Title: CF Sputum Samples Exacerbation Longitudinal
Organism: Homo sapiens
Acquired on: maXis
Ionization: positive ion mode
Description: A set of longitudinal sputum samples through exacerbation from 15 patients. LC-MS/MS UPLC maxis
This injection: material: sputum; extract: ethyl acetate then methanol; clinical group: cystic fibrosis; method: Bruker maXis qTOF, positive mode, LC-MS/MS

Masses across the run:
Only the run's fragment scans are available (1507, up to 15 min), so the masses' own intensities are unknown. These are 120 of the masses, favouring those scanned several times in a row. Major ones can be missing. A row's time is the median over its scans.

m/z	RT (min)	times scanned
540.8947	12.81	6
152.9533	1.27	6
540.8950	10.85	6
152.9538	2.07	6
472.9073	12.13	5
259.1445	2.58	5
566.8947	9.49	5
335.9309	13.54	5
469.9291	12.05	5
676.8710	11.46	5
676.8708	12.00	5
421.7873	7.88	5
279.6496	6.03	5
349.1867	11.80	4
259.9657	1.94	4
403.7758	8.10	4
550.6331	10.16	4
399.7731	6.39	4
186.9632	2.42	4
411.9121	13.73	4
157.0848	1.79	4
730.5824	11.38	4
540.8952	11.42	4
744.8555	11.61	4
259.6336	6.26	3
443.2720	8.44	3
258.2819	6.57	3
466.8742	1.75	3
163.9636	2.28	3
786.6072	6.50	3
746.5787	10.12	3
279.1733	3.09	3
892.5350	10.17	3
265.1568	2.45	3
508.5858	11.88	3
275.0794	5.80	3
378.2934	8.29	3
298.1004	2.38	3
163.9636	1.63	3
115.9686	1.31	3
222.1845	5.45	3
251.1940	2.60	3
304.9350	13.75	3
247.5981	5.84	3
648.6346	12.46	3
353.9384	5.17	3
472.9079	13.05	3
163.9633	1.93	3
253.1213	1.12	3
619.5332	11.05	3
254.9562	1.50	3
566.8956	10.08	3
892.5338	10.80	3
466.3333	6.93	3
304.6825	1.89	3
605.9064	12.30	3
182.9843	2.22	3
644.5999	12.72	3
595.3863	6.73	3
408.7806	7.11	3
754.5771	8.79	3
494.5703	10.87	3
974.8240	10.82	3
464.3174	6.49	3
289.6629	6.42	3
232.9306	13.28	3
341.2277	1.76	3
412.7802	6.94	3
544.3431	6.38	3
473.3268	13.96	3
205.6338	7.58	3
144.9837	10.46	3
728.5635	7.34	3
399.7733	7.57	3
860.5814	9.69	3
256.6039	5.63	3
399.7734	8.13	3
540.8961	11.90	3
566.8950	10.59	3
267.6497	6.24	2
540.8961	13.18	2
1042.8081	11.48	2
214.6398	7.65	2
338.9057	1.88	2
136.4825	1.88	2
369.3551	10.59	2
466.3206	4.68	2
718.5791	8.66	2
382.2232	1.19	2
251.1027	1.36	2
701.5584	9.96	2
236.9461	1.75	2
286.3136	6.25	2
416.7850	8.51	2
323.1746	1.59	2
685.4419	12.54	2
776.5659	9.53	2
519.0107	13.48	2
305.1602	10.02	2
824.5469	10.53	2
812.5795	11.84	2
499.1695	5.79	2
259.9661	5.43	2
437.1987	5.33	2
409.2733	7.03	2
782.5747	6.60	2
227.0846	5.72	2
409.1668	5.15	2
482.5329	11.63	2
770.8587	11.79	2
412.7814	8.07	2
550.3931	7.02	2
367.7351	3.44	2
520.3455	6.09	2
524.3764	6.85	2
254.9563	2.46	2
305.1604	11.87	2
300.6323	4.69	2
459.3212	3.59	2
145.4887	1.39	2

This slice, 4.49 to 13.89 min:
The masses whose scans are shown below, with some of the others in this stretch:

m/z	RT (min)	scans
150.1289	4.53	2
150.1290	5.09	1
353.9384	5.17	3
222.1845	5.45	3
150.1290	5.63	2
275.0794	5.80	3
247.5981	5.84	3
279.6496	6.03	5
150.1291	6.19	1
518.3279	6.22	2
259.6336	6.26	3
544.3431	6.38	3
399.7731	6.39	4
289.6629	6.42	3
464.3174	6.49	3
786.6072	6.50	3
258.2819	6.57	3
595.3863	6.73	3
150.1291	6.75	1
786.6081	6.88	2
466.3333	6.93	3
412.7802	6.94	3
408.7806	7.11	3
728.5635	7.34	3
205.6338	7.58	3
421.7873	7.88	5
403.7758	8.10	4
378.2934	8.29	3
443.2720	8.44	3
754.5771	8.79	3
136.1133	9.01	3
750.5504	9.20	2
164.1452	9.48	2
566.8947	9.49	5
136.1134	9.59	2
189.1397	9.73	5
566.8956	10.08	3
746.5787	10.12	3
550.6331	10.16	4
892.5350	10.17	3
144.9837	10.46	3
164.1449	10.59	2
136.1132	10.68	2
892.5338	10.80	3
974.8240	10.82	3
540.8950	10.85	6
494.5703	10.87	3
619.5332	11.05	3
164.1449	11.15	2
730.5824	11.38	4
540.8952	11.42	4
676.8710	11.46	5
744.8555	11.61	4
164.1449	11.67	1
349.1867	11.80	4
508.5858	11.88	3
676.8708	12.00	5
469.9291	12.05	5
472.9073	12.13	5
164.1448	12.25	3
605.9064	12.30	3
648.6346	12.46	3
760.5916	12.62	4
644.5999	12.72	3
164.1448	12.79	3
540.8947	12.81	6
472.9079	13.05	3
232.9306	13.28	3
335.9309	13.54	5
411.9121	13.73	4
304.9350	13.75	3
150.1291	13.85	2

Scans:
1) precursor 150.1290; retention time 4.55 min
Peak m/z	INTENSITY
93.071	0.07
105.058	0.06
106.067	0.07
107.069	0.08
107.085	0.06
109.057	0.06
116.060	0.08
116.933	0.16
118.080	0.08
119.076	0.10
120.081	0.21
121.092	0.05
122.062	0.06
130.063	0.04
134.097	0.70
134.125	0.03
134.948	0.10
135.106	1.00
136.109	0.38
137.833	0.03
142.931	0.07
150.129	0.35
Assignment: Composition C10H16N+; not identified further. (p = 1.00) Likely class: Pyridines and derivatives.

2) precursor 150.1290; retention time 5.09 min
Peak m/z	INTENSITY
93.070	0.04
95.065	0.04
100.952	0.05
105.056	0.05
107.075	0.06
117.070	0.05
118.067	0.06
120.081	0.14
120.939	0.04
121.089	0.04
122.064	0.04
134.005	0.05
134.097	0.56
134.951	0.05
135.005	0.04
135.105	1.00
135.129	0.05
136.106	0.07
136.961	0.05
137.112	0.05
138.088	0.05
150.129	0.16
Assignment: Composition C10H16N+; not identified further. (p = 1.00) Likely class: Pyridines and derivatives.

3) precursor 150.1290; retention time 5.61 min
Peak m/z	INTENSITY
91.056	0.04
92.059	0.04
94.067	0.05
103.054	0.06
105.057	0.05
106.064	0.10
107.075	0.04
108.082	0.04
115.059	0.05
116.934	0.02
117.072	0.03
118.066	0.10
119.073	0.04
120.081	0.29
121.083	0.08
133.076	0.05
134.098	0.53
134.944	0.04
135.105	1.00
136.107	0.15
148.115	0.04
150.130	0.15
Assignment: Composition C10H16N+; not identified further. (p = 1.00) Likely class: Pyridines and derivatives.

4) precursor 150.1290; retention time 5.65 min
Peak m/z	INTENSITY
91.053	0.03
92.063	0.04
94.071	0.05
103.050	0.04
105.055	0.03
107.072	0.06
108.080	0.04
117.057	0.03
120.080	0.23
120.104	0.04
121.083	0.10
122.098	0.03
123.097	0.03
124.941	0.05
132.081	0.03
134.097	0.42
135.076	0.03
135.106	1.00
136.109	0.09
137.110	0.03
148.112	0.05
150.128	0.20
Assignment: Composition C10H16N+; not identified further. (p = 1.00) Likely class: Pyridines and derivatives.

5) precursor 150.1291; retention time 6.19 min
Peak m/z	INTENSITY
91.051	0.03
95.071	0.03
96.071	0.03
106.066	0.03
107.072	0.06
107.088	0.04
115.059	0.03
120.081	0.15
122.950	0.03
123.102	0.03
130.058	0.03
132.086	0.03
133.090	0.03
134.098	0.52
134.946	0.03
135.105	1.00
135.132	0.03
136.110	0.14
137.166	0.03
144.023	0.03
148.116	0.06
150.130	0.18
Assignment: Composition C10H16N+; not identified further. (p = 1.00) Likely class: Pyridines and derivatives.

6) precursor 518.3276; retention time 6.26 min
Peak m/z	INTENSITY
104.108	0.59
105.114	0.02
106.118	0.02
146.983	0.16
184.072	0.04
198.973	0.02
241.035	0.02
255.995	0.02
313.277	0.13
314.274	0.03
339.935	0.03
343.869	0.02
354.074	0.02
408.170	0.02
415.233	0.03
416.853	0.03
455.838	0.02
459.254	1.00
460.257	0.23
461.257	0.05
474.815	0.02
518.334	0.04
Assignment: [M+Na]+ of LPC 16:0, C24H50NO7P. (p = 0.93)

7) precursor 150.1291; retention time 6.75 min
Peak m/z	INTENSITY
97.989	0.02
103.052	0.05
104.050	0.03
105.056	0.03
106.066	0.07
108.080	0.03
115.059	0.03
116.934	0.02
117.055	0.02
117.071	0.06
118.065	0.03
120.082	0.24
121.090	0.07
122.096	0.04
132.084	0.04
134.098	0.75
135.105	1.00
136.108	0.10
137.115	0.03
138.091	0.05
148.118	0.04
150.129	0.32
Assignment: Composition C10H16N+; not identified further. (p = 1.00) Likely class: Pyridines and derivatives.

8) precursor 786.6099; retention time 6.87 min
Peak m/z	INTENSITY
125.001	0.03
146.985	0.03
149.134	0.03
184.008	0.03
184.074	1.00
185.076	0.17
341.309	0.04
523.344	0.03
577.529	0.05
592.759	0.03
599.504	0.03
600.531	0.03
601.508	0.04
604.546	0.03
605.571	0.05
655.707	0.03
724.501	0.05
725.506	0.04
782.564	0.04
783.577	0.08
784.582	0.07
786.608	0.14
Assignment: Composition C44H85NO8P+; not identified further. (p = 1.00) Likely class: Glycerophospholipids.

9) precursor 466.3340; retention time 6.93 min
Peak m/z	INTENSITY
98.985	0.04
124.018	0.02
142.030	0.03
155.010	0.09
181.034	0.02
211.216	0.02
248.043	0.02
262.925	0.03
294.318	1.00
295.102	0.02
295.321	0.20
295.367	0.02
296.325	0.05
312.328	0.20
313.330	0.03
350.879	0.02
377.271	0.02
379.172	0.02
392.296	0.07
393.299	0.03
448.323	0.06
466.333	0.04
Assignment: Ion C23H49NO6P+, likely [M+H]+ of C23H48NO6P; structure open. (p = 0.95). Likely class: Glycerophospholipids.
Structure candidates for C23H48NO6P [M+H]+, most likely first: CCCCCCCCC=CCCCCCCCCNCCOP(=O)(O)OCC(O)CO (in silico): 9%; none of these: 91%

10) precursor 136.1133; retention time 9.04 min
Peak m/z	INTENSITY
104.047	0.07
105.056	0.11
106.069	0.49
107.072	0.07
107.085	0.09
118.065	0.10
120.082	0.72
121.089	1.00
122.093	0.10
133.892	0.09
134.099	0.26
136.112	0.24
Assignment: Composition C9H14N+; not identified further. (p = 1.00) Likely class: Pyridines and derivatives.

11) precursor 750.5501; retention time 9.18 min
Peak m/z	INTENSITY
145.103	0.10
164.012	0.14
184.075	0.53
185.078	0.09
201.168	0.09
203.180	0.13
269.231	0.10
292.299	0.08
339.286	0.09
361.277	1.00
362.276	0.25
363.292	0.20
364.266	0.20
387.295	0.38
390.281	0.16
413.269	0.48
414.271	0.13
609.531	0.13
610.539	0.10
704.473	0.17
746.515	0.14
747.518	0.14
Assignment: Composition C43H77NO7P+; not identified further. (p = 0.92) Likely class: Glycerophospholipids.

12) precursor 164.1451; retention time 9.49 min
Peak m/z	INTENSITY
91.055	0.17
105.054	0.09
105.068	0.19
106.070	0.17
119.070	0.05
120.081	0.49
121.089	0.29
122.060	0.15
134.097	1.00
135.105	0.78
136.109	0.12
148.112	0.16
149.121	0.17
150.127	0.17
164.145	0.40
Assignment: Ion C11H18N+, likely [M+H]+ of C11H17N; structure open. (p = 0.96)

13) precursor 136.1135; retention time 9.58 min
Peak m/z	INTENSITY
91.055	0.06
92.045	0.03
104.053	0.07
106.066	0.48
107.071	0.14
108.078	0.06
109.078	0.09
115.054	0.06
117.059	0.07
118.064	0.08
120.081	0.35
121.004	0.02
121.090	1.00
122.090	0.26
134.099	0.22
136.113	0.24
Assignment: Composition C9H14N+; not identified further. (p = 1.00) Likely class: Pyridines and derivatives.

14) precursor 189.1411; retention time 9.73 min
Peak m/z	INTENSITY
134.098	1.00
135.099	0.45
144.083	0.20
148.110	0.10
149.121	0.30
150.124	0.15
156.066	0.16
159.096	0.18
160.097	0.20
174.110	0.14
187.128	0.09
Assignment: Composition C12H17N2+; not identified further. (p = 0.99)

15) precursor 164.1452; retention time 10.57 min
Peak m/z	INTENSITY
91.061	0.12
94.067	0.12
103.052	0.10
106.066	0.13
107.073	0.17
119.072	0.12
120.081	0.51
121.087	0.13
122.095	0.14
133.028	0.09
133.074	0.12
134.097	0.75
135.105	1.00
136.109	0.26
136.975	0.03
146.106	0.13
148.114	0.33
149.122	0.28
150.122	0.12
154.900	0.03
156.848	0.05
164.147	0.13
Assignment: Ion C11H18N+, likely [M+H]+ of C11H17N; structure open. (p = 0.97)

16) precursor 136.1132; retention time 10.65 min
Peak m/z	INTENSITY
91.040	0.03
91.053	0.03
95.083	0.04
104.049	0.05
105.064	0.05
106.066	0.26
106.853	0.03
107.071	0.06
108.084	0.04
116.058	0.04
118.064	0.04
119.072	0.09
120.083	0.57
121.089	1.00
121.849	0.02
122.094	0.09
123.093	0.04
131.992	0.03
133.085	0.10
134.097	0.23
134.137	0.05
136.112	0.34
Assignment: Composition C9H14N+; not identified further. (p = 1.00) Likely class: Pyridines and derivatives.

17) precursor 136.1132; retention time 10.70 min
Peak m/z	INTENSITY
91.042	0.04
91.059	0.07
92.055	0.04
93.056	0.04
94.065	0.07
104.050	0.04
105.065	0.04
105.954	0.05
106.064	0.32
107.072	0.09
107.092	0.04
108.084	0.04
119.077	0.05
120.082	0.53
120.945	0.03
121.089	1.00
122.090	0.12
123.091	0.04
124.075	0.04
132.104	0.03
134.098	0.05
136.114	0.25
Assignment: Composition C9H14N+; not identified further. (p = 1.00) Likely class: Pyridines and derivatives.

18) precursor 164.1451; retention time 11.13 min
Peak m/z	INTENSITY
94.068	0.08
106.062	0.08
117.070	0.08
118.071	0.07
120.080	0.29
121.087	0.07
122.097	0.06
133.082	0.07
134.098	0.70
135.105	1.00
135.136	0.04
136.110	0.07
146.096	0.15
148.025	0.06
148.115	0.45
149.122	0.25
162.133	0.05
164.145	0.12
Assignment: Ion C11H18N+, likely [M+H]+ of C11H17N; structure open. (p = 0.97)

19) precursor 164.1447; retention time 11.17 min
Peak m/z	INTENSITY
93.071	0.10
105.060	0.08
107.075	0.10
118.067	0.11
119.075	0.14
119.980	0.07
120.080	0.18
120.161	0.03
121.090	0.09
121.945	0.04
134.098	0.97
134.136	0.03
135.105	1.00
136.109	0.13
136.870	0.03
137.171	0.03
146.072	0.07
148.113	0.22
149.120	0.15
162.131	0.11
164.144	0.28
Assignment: Ion C11H18N+, likely [M+H]+ of C11H17N; structure open. (p = 0.97) Likely class: Pyridines and derivatives.

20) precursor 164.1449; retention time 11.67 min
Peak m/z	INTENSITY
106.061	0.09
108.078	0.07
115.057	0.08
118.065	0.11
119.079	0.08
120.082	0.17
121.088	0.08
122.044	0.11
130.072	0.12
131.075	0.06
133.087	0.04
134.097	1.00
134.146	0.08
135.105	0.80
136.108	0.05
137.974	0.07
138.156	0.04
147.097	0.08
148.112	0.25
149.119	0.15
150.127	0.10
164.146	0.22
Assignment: Ion C11H18N+, likely [M+H]+ of C11H17N; structure open. (p = 0.95) Likely class: Pyridines and derivatives.

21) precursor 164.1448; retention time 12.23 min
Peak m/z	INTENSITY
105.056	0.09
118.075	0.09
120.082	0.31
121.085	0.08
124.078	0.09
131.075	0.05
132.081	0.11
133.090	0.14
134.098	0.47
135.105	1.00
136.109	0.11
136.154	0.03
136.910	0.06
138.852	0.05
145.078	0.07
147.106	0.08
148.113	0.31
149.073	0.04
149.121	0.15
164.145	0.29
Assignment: Ion C11H18N+, likely [M+H]+ of C11H17N; structure open. (p = 0.95)

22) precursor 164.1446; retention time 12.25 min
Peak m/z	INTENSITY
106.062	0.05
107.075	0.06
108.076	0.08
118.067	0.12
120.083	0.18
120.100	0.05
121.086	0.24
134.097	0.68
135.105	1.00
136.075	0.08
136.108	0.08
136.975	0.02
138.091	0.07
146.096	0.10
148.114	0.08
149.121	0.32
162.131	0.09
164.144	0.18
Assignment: Ion C11H18N+, likely [M+H]+ of C11H17N; structure open. (p = 0.98) Likely class: Pyridines and derivatives.

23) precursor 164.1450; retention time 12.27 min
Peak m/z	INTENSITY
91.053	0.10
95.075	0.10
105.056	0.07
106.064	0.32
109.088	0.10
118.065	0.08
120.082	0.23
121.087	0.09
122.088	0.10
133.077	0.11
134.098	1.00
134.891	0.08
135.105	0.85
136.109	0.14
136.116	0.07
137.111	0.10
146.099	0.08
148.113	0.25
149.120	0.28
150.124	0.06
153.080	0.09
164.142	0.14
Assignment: Ion C11H18N+, likely [M+H]+ of C11H17N; structure open. (p = 0.96) Likely class: Pyridines and derivatives.

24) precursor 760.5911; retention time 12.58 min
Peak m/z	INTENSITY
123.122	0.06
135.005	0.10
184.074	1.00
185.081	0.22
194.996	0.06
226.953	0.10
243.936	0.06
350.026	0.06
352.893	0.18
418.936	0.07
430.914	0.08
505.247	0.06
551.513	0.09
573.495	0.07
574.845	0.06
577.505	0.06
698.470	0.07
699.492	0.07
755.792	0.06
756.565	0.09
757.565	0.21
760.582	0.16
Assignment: [M+H]+ of PC 34:1, C42H82NO8P. (p = 1.00)

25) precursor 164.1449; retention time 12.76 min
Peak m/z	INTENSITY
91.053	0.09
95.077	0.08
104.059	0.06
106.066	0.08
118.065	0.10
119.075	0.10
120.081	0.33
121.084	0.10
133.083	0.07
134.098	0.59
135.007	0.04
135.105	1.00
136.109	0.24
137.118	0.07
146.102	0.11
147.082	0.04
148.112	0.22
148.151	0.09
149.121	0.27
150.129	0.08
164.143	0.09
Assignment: Ion C11H18N+, likely [M+H]+ of C11H17N; structure open. (p = 0.96)

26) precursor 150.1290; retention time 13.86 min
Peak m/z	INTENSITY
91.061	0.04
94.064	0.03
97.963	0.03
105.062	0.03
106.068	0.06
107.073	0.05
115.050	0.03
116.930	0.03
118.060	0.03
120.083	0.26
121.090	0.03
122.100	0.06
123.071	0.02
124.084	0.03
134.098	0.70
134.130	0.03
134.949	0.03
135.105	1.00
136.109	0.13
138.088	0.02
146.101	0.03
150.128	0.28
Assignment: Composition C10H16N+; not identified further. (p = 1.00) Likely class: Pyridines and derivatives.

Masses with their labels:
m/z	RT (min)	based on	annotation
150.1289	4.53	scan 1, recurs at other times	C10H16N+ (perhaps background, or a peak's tail)
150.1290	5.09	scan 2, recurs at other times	C10H16N+ (perhaps background, or a peak's tail)
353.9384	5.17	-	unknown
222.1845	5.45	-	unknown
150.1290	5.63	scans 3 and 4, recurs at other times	C10H16N+ (perhaps background, or a peak's tail)
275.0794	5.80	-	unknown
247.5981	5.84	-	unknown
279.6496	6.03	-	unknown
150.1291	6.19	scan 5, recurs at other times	C10H16N+ (perhaps background, or a peak's tail)
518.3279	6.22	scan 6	LPC 16:0, C24H50NO7P [M+Na]+
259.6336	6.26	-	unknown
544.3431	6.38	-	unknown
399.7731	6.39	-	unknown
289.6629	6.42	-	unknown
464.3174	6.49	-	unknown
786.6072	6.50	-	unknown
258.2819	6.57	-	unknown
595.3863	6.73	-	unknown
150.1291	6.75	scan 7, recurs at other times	C10H16N+ (perhaps background, or a peak's tail)
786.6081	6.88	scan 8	C44H85NO8P+
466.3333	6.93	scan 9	probably C23H48NO6P [M+H]+
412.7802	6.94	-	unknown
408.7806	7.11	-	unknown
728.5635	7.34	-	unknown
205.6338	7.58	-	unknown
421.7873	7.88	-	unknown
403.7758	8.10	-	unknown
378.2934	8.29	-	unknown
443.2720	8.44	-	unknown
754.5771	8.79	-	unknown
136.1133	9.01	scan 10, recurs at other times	C9H14N+ (perhaps background, or a peak's tail)
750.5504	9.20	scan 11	C43H77NO7P+
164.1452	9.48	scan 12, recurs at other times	probably C11H17N [M+H]+ (perhaps background, or a peak's tail)
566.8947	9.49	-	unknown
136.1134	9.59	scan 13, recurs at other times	C9H14N+ (perhaps background, or a peak's tail)
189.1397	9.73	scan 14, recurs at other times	C12H17N2+ (perhaps background, or a peak's tail)
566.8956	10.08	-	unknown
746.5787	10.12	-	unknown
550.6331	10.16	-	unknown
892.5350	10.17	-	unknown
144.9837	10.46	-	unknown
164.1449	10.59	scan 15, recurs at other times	probably C11H17N [M+H]+ (perhaps background, or a peak's tail)
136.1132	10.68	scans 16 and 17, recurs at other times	C9H14N+ (perhaps background, or a peak's tail)
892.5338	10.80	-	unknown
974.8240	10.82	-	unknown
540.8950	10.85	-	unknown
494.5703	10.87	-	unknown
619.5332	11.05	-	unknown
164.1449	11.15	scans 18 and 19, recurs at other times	probably C11H17N [M+H]+ (perhaps background, or a peak's tail)
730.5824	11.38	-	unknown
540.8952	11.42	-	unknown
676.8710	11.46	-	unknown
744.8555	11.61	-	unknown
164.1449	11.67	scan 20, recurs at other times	probably C11H17N [M+H]+ (perhaps background, or a peak's tail)
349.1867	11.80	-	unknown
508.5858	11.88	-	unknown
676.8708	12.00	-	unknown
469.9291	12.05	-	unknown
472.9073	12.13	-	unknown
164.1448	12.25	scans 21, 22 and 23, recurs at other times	probably C11H17N [M+H]+ (perhaps background, or a peak's tail)
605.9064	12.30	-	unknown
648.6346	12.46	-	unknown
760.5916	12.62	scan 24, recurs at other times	PC 34:1, C42H82NO8P [M+H]+ (perhaps background, or a peak's tail)
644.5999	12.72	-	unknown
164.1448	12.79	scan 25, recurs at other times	probably C11H17N [M+H]+ (perhaps background, or a peak's tail)
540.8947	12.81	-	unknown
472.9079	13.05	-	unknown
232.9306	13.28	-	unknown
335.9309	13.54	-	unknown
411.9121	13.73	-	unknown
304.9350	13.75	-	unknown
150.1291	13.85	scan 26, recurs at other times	C10H16N+ (perhaps background, or a peak's tail)